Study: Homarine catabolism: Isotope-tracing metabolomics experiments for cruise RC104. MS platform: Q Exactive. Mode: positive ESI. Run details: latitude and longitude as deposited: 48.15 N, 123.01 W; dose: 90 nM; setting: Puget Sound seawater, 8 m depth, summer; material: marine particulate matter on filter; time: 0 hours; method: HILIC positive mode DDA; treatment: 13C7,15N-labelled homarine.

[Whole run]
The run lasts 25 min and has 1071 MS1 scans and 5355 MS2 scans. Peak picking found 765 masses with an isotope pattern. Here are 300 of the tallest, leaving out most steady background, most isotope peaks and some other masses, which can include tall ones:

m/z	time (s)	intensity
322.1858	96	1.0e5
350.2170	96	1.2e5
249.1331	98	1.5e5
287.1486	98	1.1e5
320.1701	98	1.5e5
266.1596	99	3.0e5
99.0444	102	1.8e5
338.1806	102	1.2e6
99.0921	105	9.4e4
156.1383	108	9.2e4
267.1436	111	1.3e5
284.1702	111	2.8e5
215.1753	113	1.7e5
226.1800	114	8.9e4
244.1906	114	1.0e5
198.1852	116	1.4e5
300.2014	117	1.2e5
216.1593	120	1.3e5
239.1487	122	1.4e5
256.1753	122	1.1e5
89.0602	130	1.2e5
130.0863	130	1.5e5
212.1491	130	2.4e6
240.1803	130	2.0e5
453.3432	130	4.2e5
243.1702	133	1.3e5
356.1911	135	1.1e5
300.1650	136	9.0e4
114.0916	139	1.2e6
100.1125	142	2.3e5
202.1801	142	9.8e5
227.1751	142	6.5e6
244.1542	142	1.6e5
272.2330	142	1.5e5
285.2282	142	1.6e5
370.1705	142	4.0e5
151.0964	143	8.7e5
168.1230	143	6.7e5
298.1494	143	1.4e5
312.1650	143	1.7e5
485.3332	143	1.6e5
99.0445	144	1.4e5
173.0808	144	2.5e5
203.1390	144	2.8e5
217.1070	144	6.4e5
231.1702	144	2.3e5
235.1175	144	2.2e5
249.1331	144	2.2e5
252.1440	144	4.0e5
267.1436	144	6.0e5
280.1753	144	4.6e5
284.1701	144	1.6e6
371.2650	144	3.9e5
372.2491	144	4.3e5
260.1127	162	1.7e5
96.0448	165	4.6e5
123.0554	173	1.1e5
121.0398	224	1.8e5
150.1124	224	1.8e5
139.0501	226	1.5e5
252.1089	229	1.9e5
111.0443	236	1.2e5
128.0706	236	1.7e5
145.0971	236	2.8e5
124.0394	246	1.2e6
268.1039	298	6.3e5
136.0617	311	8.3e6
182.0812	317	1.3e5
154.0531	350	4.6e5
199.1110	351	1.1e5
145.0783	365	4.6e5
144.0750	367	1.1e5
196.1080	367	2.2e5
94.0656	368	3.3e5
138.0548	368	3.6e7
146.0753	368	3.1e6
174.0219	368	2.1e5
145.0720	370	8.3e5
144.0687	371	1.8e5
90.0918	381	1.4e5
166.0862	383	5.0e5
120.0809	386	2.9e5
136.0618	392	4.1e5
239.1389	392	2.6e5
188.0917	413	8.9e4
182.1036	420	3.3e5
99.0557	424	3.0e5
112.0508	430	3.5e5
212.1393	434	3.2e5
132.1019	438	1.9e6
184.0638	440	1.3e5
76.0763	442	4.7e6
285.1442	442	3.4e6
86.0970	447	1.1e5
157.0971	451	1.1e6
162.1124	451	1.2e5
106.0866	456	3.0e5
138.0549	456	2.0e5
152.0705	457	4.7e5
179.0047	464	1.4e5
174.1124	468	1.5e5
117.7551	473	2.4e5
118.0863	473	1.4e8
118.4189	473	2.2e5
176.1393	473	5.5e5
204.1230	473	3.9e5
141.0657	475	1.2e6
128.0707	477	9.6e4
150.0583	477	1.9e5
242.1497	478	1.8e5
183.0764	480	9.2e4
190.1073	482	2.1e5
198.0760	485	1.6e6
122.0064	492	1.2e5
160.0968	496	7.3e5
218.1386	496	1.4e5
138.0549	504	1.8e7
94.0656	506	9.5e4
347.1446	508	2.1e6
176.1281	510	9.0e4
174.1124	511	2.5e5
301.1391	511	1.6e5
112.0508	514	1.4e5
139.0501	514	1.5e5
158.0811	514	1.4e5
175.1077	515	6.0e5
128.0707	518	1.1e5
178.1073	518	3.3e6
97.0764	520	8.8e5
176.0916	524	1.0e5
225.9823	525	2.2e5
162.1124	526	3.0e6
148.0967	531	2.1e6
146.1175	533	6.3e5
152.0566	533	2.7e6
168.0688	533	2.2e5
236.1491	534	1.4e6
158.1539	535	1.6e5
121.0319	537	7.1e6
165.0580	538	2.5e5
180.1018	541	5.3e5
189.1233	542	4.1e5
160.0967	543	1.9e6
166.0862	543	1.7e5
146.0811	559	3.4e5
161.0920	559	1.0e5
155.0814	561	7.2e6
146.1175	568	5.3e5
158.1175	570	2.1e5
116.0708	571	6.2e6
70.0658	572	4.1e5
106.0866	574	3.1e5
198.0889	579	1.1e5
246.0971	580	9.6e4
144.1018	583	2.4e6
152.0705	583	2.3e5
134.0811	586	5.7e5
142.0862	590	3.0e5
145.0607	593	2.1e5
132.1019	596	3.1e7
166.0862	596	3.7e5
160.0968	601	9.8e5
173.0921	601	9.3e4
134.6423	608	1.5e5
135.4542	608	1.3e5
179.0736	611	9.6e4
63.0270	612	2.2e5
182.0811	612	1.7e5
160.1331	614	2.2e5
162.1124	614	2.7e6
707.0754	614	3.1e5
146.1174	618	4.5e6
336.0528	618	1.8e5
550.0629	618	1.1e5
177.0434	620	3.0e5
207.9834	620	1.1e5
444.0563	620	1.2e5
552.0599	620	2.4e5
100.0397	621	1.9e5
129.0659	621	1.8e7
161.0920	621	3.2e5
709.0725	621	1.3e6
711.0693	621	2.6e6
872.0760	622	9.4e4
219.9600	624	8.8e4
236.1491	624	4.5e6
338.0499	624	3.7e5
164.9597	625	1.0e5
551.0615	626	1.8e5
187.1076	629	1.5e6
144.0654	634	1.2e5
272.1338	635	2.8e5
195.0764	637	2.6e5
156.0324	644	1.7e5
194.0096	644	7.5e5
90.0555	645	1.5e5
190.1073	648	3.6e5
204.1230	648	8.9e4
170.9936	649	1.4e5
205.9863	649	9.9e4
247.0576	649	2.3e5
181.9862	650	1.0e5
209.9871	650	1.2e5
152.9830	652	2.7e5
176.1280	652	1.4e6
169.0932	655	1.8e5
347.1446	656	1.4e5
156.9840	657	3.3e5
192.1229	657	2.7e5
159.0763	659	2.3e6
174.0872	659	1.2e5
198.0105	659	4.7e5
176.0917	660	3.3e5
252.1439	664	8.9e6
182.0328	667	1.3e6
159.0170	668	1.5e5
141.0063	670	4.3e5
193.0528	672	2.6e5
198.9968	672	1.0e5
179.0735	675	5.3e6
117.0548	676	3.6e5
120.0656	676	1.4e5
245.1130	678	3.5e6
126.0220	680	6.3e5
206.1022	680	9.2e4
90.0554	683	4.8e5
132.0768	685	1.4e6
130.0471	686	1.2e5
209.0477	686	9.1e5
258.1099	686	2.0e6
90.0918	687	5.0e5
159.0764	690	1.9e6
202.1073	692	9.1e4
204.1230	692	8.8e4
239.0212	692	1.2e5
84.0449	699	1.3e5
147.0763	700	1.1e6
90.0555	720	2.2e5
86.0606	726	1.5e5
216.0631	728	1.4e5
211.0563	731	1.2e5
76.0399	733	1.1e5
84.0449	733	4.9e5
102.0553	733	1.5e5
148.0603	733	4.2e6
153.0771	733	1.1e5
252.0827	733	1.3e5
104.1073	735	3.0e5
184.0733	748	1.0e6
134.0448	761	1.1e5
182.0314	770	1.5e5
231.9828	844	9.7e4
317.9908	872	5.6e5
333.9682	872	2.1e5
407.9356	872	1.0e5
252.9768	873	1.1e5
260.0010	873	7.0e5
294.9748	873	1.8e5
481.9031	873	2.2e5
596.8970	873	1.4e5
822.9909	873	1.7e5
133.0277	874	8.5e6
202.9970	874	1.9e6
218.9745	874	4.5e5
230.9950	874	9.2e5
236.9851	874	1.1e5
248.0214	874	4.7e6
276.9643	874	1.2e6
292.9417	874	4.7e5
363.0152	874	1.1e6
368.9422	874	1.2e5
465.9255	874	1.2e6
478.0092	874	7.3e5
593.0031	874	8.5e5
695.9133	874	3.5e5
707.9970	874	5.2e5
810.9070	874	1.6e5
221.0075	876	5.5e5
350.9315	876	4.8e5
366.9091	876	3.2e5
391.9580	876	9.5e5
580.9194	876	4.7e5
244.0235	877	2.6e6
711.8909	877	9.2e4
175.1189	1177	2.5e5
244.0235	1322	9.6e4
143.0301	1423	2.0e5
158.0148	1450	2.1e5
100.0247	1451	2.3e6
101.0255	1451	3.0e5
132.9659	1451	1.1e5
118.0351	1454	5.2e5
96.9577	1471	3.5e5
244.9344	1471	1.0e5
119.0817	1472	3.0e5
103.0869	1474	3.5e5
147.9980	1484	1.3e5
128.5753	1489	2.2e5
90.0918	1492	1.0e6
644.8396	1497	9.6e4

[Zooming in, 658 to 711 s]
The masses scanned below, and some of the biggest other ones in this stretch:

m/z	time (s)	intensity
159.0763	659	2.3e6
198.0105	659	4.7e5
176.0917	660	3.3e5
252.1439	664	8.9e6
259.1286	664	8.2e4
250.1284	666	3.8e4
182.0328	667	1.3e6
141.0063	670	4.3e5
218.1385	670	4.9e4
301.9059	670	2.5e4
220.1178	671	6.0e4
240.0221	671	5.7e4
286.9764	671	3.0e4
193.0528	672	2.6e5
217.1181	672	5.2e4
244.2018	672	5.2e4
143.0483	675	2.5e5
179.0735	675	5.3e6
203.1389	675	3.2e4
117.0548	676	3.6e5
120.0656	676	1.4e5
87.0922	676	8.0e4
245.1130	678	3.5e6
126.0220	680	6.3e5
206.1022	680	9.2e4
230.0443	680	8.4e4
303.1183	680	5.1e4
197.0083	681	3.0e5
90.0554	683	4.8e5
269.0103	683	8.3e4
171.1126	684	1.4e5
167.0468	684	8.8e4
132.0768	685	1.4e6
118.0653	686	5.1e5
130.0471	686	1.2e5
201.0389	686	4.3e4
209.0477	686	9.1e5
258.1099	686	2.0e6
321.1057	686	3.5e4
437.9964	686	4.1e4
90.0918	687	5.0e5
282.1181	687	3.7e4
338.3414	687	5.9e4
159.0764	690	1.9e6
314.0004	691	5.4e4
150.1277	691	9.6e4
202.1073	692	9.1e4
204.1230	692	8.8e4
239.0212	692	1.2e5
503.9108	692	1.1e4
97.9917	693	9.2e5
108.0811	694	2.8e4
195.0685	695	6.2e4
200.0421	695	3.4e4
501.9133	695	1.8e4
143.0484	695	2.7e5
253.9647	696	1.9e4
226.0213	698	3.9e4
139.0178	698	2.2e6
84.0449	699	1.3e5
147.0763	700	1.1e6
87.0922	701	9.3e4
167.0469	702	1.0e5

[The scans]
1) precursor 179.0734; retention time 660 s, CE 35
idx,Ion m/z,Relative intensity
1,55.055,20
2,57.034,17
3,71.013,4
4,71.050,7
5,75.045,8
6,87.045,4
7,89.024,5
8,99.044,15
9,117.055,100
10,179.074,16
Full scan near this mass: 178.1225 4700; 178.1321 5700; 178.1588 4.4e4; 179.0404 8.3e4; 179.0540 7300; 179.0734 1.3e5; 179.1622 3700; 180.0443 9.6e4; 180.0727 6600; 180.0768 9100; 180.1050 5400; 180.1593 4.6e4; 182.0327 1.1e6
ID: [M+H]+ of C7H14O3S; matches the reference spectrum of C[S+](C)CCC(O)CC(=O)[O-]. (Organic acids and derivatives > Hydroxy acids and derivatives)

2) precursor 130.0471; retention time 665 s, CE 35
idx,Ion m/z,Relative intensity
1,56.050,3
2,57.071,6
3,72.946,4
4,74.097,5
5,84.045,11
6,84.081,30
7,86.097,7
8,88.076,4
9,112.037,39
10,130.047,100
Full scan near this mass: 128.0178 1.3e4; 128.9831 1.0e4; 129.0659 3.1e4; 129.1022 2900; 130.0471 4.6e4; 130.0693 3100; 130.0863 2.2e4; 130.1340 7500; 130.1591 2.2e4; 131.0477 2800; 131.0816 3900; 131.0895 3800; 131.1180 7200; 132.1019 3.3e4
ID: Mass differences fit H2O to 112.037. The spectrum may be mixed.

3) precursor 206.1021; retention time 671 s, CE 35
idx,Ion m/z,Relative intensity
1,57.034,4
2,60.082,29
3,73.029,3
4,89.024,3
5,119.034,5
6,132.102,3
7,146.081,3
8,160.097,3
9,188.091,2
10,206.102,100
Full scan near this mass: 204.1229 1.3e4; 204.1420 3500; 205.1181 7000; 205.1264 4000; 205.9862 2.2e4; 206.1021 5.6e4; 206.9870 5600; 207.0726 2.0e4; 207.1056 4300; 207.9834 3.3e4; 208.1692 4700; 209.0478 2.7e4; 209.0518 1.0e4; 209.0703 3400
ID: The ion is C8H16NO5+. (p = 0.99)

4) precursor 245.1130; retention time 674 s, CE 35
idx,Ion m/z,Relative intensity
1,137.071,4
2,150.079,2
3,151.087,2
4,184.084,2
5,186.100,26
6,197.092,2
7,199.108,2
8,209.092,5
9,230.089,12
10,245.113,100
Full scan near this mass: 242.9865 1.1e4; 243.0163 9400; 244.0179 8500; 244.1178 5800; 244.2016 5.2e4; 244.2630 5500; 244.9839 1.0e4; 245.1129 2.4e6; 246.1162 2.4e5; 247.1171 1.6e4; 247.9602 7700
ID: Likely Palythine, COC1=C(NCC(=O)O)CC(O)(CO)CC1=N (C10H16N2O5, [M+H]+). (p = 0.79). Class: Carboxylic acids and derivatives.
Structure candidates for C10H16N2O5 [M+H]+, most likely first: 0.79 Palythine, COC1=C(NCC(=O)O)CC(O)(CO)CC1=N; 0.21 none of these

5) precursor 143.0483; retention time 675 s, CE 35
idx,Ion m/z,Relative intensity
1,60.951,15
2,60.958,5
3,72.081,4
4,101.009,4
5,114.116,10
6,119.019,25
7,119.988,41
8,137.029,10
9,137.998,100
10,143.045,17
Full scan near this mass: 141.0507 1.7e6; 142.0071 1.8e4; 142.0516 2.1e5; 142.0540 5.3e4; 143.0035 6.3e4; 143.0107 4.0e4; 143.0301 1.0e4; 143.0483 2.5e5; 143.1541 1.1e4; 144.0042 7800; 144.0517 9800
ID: The ion is C2H11N2O3S+. Another ion of the same compound would help confirm this. Some main peaks are unassigned, so the spectrum may be mixed.

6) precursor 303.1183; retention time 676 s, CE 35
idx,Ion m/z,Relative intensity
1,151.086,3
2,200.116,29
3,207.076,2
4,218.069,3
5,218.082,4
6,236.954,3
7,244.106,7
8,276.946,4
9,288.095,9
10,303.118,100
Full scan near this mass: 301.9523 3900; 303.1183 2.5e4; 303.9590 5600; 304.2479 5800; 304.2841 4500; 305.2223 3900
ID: C12H19N2O7+; most likely C12H18N2O7 as [M+H]+. No structure assigned. (p = 0.95). Class: Carboxylic acids and derivatives.
Structure candidates for C12H18N2O7 [M+H]+, most likely first: 0.35 Mycosporine-2-glycine, COC1=C(NCC(=O)O)CC(O)(CO)CC1=NCC(=O)O; 0.05 CNC1=C(OC)C(=NC(C(=O)O)C(=O)O)CC(O)(CO)C1 (in silico); 0.03 CCN=C1CC(O)(C(=O)O)C(O)C(NCC(=O)O)=C1OC (in silico); 0.57 none of these

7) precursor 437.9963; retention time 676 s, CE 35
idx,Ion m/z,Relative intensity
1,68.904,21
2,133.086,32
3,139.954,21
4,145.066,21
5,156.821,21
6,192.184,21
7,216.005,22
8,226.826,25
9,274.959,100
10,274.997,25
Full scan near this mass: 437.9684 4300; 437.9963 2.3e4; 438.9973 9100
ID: Likely inorganic or metal-containing ion. (p = 0.65)

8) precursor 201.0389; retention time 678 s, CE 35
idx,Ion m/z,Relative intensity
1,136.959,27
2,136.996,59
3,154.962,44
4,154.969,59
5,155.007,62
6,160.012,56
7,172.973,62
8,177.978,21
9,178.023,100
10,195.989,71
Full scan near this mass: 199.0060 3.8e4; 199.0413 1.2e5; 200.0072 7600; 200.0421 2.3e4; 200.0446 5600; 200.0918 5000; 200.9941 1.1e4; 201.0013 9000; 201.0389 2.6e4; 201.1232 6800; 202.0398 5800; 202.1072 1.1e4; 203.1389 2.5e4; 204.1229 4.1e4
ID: Unknown. The spectrum may be mixed.

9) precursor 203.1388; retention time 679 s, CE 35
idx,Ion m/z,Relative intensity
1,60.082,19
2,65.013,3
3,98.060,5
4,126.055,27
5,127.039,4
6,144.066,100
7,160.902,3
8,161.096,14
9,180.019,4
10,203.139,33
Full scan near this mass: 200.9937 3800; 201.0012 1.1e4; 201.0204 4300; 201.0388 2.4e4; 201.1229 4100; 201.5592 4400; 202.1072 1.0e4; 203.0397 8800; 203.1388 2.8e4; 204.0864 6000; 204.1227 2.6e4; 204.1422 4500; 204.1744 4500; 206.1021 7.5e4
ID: C9H19N2O3+; most likely C9H19N2O3 as [M]+. No structure assigned. (p = 0.70).
Structure candidates for C9H19N2O3 [M]+, most likely first: 0.11 C[N+](C)(C)CCNC(=O)CCC(=O)O (in silico); 0.03 C[N+](C)(C)CCCC(=O)NCC(=O)O (in silico); 0.86 none of these

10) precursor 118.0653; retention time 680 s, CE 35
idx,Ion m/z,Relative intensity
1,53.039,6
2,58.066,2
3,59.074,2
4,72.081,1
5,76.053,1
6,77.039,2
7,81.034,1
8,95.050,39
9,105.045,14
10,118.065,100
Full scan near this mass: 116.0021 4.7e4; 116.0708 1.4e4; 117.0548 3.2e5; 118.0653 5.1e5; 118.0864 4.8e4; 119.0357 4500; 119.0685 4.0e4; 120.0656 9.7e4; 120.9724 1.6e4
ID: Ion formula probably C8H8N+.

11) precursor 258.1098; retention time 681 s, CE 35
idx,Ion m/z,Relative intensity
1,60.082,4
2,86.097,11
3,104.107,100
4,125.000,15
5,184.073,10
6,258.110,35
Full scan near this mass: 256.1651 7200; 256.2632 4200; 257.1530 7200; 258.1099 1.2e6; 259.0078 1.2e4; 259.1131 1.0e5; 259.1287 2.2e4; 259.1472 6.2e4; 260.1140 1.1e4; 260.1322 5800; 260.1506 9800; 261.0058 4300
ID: Fragment formulas: 184.073 C5H15NO4P+, 125.000 C2H6O4P+, 104.107 C5H14NO+, 86.097 C5H12N+. Level 2: Glycero-3-phosphocholine | C8H21NO6P | [M]+ | C[N+](C)(C)CCOP(=O)(O)OCC(O)CO. Compound class: Glycerophospholipids.

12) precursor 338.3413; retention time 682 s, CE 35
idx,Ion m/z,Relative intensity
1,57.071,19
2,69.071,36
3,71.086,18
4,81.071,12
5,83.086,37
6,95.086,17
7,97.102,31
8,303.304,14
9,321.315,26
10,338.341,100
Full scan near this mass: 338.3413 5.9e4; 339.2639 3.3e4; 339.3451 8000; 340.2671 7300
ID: Peaks explained: 97.102 C7H13+, 83.086 C6H11+, 69.071 C5H9+, 57.071 C4H9+. C22H44NO+; most likely C22H43NO as [M+H]+. No structure assigned. (p = 0.94) Class: Fatty Acyls.

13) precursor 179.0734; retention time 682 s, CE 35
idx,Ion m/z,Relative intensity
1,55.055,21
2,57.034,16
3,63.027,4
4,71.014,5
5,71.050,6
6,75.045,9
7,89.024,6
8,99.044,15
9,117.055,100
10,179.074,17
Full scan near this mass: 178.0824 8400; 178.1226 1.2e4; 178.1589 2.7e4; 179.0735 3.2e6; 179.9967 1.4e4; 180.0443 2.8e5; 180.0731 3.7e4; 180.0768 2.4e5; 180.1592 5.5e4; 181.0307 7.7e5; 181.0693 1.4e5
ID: [M+H]+ of C7H14O3S; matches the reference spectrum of [O-]C(=O)CC(O)CC[S+](C)C. (Hydroxy acids and derivatives)

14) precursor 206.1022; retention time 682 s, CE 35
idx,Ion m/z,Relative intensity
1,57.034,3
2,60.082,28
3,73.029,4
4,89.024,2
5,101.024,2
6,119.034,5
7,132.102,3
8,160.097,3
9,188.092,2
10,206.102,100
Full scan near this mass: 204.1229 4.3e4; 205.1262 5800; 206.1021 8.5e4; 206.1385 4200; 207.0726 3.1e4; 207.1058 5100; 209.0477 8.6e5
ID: Fragment formulas: 119.034 C4H7O4+, 60.082 C3H10N+. The ion is C8H16NO5+. (p = 0.99)

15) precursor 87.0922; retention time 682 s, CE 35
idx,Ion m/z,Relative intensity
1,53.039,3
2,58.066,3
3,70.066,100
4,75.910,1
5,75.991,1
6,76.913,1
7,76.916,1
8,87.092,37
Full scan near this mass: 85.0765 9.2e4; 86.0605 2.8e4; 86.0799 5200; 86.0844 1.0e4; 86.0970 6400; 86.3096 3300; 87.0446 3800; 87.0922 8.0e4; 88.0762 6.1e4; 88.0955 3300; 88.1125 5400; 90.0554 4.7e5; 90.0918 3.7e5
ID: C4H11N2+; most likely C4H10N2 as [M+H]+. No structure assigned. (p = 0.85).
Structure candidates for C4H10N2 [M+H]+, most likely first: 0.11 2-methylprop-1-ene-1,1-diamine, CC(C)=C(N)N; 0.04 1-imino-2-methylpropan-2-amine, CC(C)(N)C=N; 0.04 but-3-ene-1,1-diamine, C=CCC(N)N; 0.04 2-(methylideneamino)propan-2-amine, C=NC(C)(C)N; 0.03 pyrrolidin-3-amine, NC1CCNC1; 0.74 none of these

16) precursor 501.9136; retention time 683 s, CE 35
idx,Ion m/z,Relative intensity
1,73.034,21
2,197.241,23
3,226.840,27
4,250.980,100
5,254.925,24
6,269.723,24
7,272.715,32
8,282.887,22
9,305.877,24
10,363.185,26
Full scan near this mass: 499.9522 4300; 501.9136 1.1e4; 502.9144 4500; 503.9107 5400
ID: Likely inorganic or metal-containing ion. (p = 0.65)

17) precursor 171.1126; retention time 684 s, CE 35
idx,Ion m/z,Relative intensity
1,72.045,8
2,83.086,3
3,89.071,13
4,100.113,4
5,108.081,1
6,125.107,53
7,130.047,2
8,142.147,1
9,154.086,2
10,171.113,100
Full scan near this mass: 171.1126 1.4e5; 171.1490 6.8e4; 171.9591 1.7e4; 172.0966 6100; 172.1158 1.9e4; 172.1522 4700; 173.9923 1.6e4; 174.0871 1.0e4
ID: Fragments: 125.107 C7H13N2+, 89.071 C3H9N2O+, 72.045 C3H6NO+. C8H15N2O2+; most likely C8H14N2O2 as [M+H]+. No structure assigned. (p = 0.84) Class: Carboxylic acids and derivatives.

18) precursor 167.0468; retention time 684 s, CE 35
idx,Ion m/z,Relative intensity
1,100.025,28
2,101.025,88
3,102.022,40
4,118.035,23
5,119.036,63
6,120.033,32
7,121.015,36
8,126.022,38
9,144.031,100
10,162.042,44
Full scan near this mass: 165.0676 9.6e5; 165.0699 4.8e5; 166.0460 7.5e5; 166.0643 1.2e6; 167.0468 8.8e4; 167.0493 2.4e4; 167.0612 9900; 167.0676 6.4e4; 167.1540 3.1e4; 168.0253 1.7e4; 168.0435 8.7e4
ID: No confident match or formula. The spectrum may be mixed.

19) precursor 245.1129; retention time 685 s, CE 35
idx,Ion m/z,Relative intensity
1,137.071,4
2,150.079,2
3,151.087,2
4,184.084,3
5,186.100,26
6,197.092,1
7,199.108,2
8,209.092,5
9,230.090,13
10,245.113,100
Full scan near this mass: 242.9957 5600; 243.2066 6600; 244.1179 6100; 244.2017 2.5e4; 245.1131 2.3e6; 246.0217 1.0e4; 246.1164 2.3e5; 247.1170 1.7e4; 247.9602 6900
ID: Peaks explained: 209.092 C10H13N2O3+, 199.108 C9H15N2O3+, 137.071 C7H9N2O+. Likely Palythine, COC1=C(NCC(=O)O)CC(O)(CO)CC1=N (C10H16N2O5, [M+H]+). (p = 0.79). Class: Carboxylic acids and derivatives.
Structure candidates for C10H16N2O5 [M+H]+, most likely first: 0.79 Palythine, COC1=C(NCC(=O)O)CC(O)(CO)CC1=N; 0.21 none of these

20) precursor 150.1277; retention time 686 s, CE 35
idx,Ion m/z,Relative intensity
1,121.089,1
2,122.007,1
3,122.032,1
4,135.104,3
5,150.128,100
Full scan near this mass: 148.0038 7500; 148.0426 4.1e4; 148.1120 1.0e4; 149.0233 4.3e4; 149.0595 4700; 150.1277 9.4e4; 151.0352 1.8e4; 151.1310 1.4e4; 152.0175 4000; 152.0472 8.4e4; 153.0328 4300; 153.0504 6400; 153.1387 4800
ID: The ion is C10H16N+. (p = 0.99)

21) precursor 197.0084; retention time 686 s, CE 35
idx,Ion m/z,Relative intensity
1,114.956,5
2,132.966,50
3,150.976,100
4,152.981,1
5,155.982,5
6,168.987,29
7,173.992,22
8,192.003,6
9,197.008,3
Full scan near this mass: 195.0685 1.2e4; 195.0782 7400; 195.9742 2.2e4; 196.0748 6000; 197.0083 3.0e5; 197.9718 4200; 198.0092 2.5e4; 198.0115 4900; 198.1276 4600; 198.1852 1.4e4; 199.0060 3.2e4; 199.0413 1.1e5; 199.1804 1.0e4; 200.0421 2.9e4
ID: Likely inorganic or metal-containing ion. (p = 0.80)

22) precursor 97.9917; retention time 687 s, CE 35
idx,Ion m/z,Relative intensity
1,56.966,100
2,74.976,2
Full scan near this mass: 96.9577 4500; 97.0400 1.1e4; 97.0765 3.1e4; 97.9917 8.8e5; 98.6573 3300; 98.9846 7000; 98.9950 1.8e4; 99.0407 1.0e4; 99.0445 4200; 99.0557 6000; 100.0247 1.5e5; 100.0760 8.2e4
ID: Likely inorganic or metal-containing ion. This scan alone may not settle the call. (p = 0.78)

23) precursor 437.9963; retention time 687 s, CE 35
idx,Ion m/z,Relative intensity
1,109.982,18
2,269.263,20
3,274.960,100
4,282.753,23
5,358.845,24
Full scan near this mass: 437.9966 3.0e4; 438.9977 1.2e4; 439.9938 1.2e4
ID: Likely inorganic or metal-containing ion. (p = 0.65)

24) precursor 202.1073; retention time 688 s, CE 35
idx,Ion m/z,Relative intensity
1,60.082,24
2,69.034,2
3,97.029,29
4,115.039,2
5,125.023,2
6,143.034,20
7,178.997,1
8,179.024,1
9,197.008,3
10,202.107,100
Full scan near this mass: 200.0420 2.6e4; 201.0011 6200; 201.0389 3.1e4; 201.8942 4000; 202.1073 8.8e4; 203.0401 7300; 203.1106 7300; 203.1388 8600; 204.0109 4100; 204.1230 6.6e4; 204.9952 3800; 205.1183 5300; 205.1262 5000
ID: Fragments: 143.034 C6H7O4+, 97.029 C5H5O2+, 69.034 C4H5O+, 60.082 C3H10N+. The ion is C9H16NO4+. (p = 0.99).
Structure candidates, most likely first: 0.18 [(2R,3R)-2,3-dicarboxycyclopropyl]methyl-trimethylazanium, C[N+](C)(C)CC1C(C(=O)[O-])C1C(=O)O as [M+H]+; 0.04 C[N+](C)(C)CCC(=CC(=O)O)C(=O)O as [M]+ (in silico); 0.78 none of these

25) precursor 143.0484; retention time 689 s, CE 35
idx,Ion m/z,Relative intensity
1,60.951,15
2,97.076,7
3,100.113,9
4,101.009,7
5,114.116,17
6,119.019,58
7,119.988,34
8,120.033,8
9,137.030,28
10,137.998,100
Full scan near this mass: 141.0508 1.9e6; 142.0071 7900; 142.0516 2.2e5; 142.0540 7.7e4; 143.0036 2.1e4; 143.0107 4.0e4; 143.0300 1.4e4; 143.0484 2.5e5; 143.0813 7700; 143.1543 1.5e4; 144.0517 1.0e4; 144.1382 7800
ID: The ion is C2H11N2O3S+. Another ion of the same compound would help confirm this. Some main peaks are unassigned, so the spectrum may be mixed.

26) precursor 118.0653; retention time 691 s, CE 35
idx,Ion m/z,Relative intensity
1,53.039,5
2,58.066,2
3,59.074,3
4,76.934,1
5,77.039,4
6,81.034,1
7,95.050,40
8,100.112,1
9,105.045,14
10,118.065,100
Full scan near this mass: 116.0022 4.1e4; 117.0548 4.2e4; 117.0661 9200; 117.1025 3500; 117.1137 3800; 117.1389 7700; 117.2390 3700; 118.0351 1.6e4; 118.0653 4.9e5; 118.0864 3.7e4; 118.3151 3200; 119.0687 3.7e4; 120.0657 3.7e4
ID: Peaks explained: 77.039 C6H5+, 53.039 C4H5+. Ion formula probably C8H8N+.

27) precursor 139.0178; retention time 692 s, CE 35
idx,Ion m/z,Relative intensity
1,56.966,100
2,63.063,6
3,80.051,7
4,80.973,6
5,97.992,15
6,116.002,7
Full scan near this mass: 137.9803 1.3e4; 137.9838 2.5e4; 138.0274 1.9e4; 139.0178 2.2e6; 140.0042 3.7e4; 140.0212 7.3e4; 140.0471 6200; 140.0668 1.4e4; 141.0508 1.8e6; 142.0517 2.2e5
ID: Likely inorganic or metal-containing ion. This scan alone may not settle the call. (p = 0.78)

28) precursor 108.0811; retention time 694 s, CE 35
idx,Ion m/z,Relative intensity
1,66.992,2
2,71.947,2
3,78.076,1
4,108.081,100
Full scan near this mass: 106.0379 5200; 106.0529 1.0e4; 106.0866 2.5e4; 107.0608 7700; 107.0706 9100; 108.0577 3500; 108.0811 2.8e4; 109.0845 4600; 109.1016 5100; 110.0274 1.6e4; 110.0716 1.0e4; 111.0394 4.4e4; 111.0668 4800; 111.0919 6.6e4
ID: Ion formula probably C7H10N+. Possibly formed in the source.

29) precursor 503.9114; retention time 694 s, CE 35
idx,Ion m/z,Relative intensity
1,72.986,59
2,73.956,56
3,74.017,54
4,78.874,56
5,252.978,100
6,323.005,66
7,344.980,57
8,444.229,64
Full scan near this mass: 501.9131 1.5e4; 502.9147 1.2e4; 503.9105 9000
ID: Likely inorganic or metal-containing ion. (p = 0.65)

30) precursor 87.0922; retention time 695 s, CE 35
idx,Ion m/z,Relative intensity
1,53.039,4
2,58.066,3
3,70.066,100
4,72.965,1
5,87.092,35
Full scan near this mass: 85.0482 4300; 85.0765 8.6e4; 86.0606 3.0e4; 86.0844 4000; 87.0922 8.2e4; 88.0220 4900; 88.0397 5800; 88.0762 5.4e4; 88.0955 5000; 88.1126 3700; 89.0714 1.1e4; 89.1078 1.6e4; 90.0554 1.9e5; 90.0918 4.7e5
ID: C4H11N2+; most likely C4H10N2 as [M+H]+. No structure assigned. (p = 0.87)

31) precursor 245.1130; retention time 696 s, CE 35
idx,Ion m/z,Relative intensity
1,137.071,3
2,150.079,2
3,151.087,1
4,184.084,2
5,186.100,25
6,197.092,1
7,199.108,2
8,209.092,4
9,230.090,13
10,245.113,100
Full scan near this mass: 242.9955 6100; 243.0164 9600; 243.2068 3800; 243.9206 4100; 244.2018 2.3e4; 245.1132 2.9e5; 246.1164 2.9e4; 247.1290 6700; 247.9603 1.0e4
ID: Assigned product ions: 209.092 C10H13N2O3+, 199.108 C9H15N2O3+, 197.092 C9H13N2O3+, 151.087 C8H11N2O+, 137.071 C7H9N2O+. Likely Palythine, COC1=C(NCC(=O)O)CC(O)(CO)CC1=N (C10H16N2O5, [M+H]+). (p = 0.79). Class: Carboxylic acids and derivatives.
Structure candidates for C10H16N2O5 [M+H]+, most likely first: 0.79 Palythine, COC1=C(NCC(=O)O)CC(O)(CO)CC1=N; 0.21 none of these

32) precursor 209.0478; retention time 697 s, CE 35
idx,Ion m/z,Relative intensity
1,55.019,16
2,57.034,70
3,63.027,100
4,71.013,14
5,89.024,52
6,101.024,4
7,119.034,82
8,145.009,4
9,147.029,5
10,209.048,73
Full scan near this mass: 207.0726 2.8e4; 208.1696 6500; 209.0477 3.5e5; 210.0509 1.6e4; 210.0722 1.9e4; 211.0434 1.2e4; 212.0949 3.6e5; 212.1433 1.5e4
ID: Ion formula probably C7H13O5S+. (p = 0.85).
Structure candidates for C7H13O5S [M]+, most likely first: 0.09 C[S+](C)CC(C(=O)O)C(O)C(=O)O (in silico); 0.07 C[S+](C)CC(O)C(O)C(=O)C(=O)O (in silico); 0.84 none of these

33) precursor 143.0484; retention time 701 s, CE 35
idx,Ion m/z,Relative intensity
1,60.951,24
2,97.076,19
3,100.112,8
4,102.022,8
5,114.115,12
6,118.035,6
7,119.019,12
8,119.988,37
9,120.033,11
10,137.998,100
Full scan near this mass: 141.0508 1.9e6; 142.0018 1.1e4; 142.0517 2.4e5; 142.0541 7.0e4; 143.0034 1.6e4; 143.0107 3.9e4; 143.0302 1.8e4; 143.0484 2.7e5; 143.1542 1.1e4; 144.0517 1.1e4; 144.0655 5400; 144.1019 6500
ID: The ion is C2H11N2O3S+. Another ion of the same compound would help confirm this. Some main peaks are unassigned, so the spectrum may be mixed.

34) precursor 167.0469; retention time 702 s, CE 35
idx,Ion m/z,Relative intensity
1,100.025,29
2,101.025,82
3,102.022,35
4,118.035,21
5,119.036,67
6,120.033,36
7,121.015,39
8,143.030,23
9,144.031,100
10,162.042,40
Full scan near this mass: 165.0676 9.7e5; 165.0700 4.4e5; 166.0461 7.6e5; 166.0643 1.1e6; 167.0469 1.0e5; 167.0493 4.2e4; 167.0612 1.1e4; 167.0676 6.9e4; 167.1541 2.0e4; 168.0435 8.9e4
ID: Ion formula probably C7H12KO2+. Another ion of the same compound would help confirm this. Some main peaks are unassigned, so the spectrum may be mixed. The spectrum may be mixed.

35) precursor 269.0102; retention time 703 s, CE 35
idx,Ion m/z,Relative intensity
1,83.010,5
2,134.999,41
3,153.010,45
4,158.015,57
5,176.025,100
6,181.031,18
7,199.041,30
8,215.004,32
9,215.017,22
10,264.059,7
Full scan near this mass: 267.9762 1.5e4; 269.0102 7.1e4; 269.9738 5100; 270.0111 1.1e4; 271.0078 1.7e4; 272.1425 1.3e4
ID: Likely metal adduct ion. (p = 0.51)

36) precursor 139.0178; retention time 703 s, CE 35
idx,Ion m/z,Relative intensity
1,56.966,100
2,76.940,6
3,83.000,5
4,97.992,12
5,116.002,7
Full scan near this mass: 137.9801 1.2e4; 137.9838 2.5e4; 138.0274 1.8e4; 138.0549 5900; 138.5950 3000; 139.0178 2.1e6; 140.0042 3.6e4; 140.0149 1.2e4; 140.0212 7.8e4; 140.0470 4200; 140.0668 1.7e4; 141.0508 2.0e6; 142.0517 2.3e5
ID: Likely inorganic or metal-containing ion. This scan alone may not settle the call. (p = 0.78)

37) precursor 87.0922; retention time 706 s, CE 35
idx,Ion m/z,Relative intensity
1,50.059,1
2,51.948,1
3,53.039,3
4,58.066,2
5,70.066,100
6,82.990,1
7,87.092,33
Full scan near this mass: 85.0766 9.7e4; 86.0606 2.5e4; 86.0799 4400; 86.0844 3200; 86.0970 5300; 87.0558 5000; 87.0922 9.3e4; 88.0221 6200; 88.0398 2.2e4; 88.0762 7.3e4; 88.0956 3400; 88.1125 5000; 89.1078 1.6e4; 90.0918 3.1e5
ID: C4H11N2+; most likely C4H10N2 as [M+H]+. No structure assigned. (p = 0.87)

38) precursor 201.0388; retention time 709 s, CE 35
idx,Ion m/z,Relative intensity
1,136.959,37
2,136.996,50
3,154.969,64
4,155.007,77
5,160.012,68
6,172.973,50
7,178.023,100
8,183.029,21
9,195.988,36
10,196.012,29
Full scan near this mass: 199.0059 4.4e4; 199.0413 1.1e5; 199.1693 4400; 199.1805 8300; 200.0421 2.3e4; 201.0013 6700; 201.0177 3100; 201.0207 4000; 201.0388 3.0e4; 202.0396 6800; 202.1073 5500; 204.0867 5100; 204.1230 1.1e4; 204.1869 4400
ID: Mass differences fit H2O to 183.029.

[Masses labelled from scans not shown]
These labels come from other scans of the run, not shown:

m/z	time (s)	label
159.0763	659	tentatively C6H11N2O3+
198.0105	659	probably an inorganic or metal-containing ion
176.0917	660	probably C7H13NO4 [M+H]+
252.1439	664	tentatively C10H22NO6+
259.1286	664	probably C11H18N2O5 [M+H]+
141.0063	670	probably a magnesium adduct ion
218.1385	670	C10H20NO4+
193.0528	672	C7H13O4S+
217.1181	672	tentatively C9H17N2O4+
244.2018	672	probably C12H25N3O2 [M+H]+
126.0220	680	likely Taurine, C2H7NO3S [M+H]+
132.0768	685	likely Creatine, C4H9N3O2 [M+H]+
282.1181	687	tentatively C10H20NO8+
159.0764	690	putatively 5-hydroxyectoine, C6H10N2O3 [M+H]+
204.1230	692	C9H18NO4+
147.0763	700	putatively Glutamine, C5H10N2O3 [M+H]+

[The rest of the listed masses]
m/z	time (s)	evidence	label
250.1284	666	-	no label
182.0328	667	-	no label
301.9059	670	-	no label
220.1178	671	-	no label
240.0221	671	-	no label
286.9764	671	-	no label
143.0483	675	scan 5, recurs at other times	probably C2H11N2O3S+ (the spectrum may be mixed) (perhaps background, or a peak's tail)
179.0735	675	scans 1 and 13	putatively C[S+](C)CCC(O)CC(=O)[O-], C7H14O3S [M+H]+
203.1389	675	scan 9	probably C9H19N2O3 [M]+
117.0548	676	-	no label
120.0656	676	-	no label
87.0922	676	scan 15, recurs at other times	probably C4H10N2 [M+H]+ (perhaps background, or a peak's tail)
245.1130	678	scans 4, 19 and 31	likely Palythine, C10H16N2O5 [M+H]+
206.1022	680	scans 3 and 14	C8H16NO5+
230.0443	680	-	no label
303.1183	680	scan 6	probably C12H18N2O7 [M+H]+
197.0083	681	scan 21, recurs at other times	probably an inorganic or metal-containing ion (perhaps background, or a peak's tail)
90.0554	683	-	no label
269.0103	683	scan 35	probably a metal adduct ion
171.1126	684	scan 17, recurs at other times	probably C8H14N2O2 [M+H]+ (perhaps background, or a peak's tail)
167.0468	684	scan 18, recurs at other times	no label (perhaps background, or a peak's tail)
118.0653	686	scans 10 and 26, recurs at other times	tentatively C8H8N+ (perhaps background, or a peak's tail)
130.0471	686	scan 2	no label
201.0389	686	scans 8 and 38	no label
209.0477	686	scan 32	tentatively C7H13O5S+
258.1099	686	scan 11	putatively Glycero-3-phosphocholine, C8H21NO6P [M]+
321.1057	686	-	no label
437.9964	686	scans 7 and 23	probably an inorganic or metal-containing ion
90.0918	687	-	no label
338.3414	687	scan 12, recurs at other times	probably C22H43NO [M+H]+ (perhaps background, or a peak's tail)
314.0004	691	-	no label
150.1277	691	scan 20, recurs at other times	C10H16N+ (perhaps background, or a peak's tail)
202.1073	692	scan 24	C9H16NO4+
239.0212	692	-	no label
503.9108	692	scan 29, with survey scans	probably an isotope peak of 501.9133
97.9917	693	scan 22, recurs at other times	probably an inorganic or metal-containing ion (perhaps background, or a peak's tail)
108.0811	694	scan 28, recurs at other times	tentatively C7H10N+ (perhaps background, or a peak's tail)
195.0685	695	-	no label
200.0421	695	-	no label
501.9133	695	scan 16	probably an inorganic or metal-containing ion
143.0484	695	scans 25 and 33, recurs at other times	probably C2H11N2O3S+ (the spectrum may be mixed) (perhaps background, or a peak's tail)
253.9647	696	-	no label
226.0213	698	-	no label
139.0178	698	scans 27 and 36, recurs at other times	probably an inorganic or metal-containing ion (perhaps background, or a peak's tail)
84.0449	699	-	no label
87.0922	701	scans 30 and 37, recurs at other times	probably C4H10N2 [M+H]+ (perhaps background, or a peak's tail)
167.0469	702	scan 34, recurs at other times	tentatively C7H12KO2+ (the spectrum may be mixed) (perhaps background, or a peak's tail)